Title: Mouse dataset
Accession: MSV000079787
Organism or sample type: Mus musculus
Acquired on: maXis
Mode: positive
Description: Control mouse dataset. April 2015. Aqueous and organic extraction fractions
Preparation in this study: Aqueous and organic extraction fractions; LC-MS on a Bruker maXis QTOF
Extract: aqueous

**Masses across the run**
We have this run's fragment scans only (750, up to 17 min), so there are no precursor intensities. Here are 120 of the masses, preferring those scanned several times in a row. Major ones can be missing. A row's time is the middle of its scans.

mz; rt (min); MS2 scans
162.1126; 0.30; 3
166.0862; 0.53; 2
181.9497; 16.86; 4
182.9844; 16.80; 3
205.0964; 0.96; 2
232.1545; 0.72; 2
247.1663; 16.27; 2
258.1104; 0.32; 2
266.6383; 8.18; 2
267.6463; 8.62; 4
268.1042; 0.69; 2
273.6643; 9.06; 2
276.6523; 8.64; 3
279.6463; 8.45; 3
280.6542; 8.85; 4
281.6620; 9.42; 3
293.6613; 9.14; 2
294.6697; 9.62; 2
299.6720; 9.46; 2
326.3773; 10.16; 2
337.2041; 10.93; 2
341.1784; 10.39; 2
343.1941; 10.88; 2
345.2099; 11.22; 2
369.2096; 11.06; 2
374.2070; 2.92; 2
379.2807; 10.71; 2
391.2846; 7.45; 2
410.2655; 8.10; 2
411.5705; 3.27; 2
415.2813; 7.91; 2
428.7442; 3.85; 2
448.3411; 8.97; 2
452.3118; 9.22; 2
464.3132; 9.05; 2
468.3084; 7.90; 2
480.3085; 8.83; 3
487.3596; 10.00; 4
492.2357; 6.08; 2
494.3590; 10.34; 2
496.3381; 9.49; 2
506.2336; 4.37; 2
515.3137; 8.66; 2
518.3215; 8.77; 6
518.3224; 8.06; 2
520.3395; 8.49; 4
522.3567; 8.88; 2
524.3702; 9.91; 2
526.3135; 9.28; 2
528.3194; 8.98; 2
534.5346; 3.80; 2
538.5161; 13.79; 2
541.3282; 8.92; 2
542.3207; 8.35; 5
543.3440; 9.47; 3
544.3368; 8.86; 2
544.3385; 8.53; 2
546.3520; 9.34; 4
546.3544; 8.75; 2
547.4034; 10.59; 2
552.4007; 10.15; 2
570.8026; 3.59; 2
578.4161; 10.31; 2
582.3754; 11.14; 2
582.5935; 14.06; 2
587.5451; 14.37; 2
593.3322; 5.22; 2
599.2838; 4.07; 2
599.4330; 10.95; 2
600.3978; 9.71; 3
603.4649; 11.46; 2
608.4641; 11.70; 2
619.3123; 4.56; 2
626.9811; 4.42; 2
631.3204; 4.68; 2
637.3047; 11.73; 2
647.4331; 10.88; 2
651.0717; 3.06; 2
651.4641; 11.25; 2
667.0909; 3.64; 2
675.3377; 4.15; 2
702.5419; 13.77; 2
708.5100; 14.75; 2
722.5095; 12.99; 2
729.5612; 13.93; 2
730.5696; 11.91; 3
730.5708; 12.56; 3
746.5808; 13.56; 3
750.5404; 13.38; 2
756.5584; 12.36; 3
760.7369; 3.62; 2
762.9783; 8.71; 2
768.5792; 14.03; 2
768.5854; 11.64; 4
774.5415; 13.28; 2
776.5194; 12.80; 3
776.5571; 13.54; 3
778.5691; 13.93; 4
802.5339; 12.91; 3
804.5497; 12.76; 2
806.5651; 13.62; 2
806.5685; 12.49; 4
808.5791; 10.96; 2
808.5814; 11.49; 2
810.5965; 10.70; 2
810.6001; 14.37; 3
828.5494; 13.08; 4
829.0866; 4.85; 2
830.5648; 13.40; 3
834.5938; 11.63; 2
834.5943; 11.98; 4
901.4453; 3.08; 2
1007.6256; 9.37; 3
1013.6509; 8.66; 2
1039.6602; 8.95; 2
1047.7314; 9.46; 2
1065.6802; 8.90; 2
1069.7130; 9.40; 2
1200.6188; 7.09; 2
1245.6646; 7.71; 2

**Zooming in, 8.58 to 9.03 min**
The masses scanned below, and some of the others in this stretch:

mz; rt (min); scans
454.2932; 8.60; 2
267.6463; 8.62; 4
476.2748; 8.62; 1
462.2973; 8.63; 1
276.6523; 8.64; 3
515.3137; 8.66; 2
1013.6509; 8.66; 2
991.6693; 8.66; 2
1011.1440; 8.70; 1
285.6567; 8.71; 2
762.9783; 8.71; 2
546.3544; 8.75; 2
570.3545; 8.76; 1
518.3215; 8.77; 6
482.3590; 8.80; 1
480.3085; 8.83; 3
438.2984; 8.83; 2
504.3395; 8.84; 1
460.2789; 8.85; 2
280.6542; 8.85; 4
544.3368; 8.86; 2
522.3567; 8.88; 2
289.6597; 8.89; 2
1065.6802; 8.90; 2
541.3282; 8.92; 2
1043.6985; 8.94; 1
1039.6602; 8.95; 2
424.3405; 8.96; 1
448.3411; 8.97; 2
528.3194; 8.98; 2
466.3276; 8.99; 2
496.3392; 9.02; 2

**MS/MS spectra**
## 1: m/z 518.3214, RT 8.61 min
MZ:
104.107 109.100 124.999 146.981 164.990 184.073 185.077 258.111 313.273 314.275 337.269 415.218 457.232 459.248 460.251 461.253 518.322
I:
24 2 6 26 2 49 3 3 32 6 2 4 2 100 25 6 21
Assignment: The ion is C24H50NNaO7P+. Class: Glycerophospholipids.
Peaks: 104.107 = C5H14NO+ | 146.981 = C2H5NaO4P+ | 313.273 = C19H37O3+ | 459.248 = C21H41NaO7P+ | 518.322 = precursor

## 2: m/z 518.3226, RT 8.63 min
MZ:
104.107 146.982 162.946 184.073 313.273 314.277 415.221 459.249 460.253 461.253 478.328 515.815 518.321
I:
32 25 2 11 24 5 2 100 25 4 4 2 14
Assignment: Lipid LPC 16:0 (C24H50NO7P, [M+Na]+); chains and positions are not fixed.
Peaks: 104.107 = C5H14NO+ | 146.982 = C2H5NaO4P+ | 313.273 = C19H37O3+ | 459.249 = C21H41NaO7P+ | 518.321 = precursor

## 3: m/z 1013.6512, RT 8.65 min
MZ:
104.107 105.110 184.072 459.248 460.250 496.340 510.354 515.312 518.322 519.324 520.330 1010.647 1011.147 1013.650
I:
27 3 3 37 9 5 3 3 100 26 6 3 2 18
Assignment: The ion is C48H100N2NaO14P2+. Class: Glycerophospholipids.
Peaks: 104.107 = C5H14NO+ | 1013.650 = precursor

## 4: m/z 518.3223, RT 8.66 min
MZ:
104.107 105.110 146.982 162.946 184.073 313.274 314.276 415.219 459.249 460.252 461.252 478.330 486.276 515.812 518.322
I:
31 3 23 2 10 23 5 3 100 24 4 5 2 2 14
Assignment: Lipid LPC 16:0 (C24H50NO7P, [M+Na]+); chains and positions are not fixed.
Peaks: 104.107 = C5H14NO+ | 146.982 = C2H5NaO4P+ | 313.274 = C19H37O3+ | 459.249 = C21H41NaO7P+ | 518.322 = precursor

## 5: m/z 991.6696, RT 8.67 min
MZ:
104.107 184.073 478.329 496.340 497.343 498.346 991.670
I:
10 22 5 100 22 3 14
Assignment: The ion is C48H101N2O14P2+. Class: Glycerophospholipids.
Peaks: 104.107 = C5H14NO+ | 991.670 = precursor

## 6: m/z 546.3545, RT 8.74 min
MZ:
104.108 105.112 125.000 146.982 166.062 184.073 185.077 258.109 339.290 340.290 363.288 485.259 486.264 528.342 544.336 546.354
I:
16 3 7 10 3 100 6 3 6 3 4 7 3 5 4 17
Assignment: Likely the lipid LPC 20:3 (C28H52NO7P, [M+H]+).
Peaks: 104.108 = C5H14NO+ | 125.000 = C2H6O4P+ | 339.290 = C21H39O3+ | 528.342 = C28H51NO6P+ | 546.354 = precursor

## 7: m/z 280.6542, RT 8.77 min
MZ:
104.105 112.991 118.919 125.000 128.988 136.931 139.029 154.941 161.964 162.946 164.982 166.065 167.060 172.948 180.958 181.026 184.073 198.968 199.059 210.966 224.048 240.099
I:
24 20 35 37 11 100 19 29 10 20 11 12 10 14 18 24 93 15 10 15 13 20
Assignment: Reads as inorganic or metal-containing ion.

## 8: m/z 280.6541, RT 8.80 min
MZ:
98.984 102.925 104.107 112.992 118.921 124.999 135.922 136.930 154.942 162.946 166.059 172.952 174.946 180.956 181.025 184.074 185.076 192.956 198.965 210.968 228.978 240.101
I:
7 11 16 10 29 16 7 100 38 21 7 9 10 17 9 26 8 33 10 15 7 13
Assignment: Reads as inorganic or metal-containing ion.

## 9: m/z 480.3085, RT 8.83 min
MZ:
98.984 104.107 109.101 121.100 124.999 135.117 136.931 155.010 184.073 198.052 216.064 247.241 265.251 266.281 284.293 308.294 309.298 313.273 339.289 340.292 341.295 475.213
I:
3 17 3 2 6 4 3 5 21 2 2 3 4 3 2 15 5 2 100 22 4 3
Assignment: The ion is C23H47NO7P+. Class: Glycerophospholipids.
Peaks: 104.107 = C5H14NO+ | 124.999 = C2H6O4P+ | 155.010 = C3H8O5P+ | 308.294 = C20H38NO+ | 339.289 = C21H39O3+

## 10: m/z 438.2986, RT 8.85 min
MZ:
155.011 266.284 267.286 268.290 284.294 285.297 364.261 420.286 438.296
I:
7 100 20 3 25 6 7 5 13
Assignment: [M+H]+ of C21H44NO6P. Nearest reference: LPE O-16:1; the fit is partial. Compound class: ether lysophosphatidylethanolamine.
Peaks: 155.011 = C3H8O5P+ | 266.284 = C18H36N+ | 284.294 = C18H38NO+ | 364.261 = C18H39NO4P+ | 420.286 = C21H43NO5P+ | 438.296 = precursor

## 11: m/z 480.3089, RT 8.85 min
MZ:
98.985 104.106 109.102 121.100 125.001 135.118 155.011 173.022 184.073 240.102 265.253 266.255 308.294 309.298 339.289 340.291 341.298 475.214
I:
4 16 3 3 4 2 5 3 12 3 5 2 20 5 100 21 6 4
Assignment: The ion is C23H47NO7P+. Class: Glycerophospholipids.
Peaks: 98.985 = H4O4P+ | 104.106 = C5H14NO+ | 125.001 = C2H6O4P+ | 155.011 = C3H8O5P+ | 265.253 = C18H33O+ | 308.294 = C20H38NO+ | 339.289 = C21H39O3+

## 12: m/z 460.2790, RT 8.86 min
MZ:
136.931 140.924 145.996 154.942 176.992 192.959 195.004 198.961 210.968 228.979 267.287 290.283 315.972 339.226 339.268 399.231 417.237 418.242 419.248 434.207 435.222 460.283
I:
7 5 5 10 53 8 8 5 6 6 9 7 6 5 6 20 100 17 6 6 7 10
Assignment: Appears at about the same time as scan 10, and together they fit one molecule, C21H44NO6P, as [M+H]+ there and [M+Na]+ here. Tentatively the lipid LPE O-16:1 (C21H44NO6P, [M+Na]+). A better scan would help confirm this.
Peaks: 176.992 = C3H7NaO5P+ | 339.268 = C17H40O4P+ | 417.237 = C19H39NaO6P+ | 460.283 = precursor

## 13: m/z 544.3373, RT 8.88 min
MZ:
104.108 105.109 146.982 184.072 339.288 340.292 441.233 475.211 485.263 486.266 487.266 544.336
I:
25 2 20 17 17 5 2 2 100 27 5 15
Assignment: Likely formula C26H52NO7P ([M+Na]+, ion C26H52NNaO7P+). Class: Glycerophospholipids.
Peaks: 104.108 = C5H14NO+ | 146.982 = C2H5NaO4P+ | 485.263 = C23H43NaO7P+

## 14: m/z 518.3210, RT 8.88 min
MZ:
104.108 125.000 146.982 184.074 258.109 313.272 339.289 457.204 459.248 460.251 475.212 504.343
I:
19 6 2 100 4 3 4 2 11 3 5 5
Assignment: The ion is C24H50NNaO7P+. Class: Glycerophospholipids.
Peaks: 104.108 = C5H14NO+ | 459.248 = C21H41NaO7P+

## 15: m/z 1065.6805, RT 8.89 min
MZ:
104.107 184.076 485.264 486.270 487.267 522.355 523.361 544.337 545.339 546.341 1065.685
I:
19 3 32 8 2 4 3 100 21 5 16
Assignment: Appears at about the same time as scan 13, and the two masses fit one molecule, C26H52NO7P, as [M+Na]+ there and [2M+Na]+ here. That would make the ion C52H104N2NaO14P2+.

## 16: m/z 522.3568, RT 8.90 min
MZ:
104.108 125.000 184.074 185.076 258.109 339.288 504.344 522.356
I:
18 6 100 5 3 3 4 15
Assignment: Comes out with scan 13, and the two masses fit one molecule, C26H52NO7P, as [M+Na]+ there and [M+H]+ here. Level 3: LPC 18:1 | C26H52NO7P | [M+H]+. Double-bond position and branching are not determined.
Peaks: 104.108 = C5H14NO+ | 125.000 = C2H6O4P+ | 522.356 = precursor

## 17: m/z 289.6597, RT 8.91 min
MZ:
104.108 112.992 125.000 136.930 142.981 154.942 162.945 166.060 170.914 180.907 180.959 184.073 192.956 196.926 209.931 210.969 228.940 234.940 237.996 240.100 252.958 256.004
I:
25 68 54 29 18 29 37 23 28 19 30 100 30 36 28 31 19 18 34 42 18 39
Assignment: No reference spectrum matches. No formula scored well.

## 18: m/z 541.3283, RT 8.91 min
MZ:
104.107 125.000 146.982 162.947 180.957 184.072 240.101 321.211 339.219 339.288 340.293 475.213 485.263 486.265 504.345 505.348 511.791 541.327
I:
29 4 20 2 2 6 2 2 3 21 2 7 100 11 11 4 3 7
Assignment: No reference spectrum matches. No formula scored well. Mass differences fit C4H8 to 485.263. Fragments with one fitting formula: 104.107 C5H14NO+.

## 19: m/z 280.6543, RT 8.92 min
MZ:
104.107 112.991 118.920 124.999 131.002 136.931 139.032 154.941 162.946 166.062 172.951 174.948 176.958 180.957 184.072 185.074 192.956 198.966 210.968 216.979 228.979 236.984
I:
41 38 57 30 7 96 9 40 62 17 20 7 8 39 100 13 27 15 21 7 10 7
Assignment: Reads as inorganic or metal-containing ion.

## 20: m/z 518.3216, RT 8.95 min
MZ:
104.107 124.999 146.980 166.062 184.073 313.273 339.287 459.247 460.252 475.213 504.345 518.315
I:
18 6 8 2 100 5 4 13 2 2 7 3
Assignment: The ion is C24H50NNaO7P+. Class: Glycerophospholipids.
Peaks: 104.107 = C5H14NO+ | 313.273 = C19H37O3+ | 459.247 = C21H41NaO7P+

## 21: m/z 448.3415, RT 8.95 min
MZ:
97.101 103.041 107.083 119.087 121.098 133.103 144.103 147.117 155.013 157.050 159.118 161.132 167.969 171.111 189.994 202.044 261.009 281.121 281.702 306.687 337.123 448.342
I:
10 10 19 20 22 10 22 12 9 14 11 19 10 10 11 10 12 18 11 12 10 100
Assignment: Best ion formula, uncertain: C27H46NO4+.

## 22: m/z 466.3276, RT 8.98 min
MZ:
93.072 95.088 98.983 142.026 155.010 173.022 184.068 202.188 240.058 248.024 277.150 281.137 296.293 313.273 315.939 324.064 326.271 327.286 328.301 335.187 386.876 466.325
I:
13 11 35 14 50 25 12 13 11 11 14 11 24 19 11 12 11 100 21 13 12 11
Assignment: Likely the lipid LPE O-18:1 (C23H48NO6P, [M+H]+).
Peaks: 98.983 = H4O4P+ | 142.026 = C2H9NO4P+ | 155.010 = C3H8O5P+ | 296.293 = C19H38NO+ | 313.273 = C19H37O3+ | 326.271 = C19H36NO3+ | 327.286 = C20H39O3+ | 466.325 = precursor

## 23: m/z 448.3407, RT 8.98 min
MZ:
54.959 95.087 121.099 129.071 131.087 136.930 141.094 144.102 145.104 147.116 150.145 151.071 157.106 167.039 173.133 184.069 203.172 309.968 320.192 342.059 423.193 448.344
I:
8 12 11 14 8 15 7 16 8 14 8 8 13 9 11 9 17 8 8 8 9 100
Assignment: Best ion formula, uncertain: C27H46NO4+.

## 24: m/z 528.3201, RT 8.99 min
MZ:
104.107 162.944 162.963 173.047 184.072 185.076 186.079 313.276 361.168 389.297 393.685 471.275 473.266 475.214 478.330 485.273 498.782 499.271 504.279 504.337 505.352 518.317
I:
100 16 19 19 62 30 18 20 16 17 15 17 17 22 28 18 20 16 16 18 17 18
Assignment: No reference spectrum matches. No formula scored well. Fragments with one fitting formula: 104.107 C5H14NO+.

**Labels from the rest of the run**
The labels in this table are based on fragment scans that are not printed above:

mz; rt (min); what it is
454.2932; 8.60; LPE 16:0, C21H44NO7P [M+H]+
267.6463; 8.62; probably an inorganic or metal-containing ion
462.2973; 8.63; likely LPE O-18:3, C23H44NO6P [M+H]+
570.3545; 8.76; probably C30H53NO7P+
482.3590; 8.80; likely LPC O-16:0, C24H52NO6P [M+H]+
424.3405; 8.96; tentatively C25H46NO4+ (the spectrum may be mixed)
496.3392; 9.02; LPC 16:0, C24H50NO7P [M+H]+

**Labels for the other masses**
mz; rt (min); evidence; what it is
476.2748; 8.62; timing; probably [M+Na]+ of the molecule that gives 454.2932 (LPE 16:0)
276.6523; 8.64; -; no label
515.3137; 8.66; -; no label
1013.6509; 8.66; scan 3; C48H100N2NaO14P2+
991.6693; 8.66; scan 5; C48H101N2O14P2+
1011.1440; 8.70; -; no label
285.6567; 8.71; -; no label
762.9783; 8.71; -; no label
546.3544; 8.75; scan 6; likely LPC 20:3, C28H52NO7P [M+H]+
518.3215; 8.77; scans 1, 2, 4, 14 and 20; LPC 16:0, C24H50NO7P [M+Na]+
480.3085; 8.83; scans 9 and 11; C23H47NO7P+
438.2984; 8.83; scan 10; tentatively LPE O-16:1 or an isomer, C21H44NO6P [M+H]+
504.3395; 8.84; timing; probably [M+Na]+ of the molecule that gives 482.3590 (likely LPC O-16:0)
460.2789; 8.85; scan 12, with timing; probably [M+Na]+ of the molecule that gives 438.2984 (tentatively LPE O-16:1 or an isomer)
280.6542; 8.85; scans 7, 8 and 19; probably an inorganic or metal-containing ion
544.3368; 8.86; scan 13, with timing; probably [M+Na]+ of the molecule that gives 522.3567 (LPC 18:1)
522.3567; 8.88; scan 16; LPC 18:1, C26H52NO7P [M+H]+
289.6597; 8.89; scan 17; no label
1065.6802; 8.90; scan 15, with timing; probably [2M+Na]+ of the molecule that gives 522.3567 (LPC 18:1)
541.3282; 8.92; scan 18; no label
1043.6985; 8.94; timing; probably [2M+H]+ of the molecule that gives 522.3567 (LPC 18:1)
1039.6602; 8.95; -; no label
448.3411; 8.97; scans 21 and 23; tentatively C27H46NO4+
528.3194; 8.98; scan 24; no label
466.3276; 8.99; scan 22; likely LPE O-18:1, C23H48NO6P [M+H]+

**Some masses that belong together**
- At 8.60 min, 2 masses probably come from one molecule, LPE 16:0 (C21H44NO7P): 454.2932 [M+H]+ and 476.2748 [M+Na]+.
- At 8.80 min, 2 masses probably come from one molecule, likely LPC O-16:0 (C24H52NO6P): 482.3590 [M+H]+ and 504.3395 [M+Na]+.
- At 8.83 min, 2 masses probably come from one molecule, tentatively LPE O-16:1 or an isomer (C21H44NO6P): 438.2984 [M+H]+ and 460.2789 [M+Na]+.
- At 8.88 min, 4 masses probably come from one molecule, LPC 18:1 (C26H52NO7P): 522.3567 [M+H]+, 544.3368 [M+Na]+, 1043.6985 [2M+H]+ and 1065.6802 [2M+Na]+.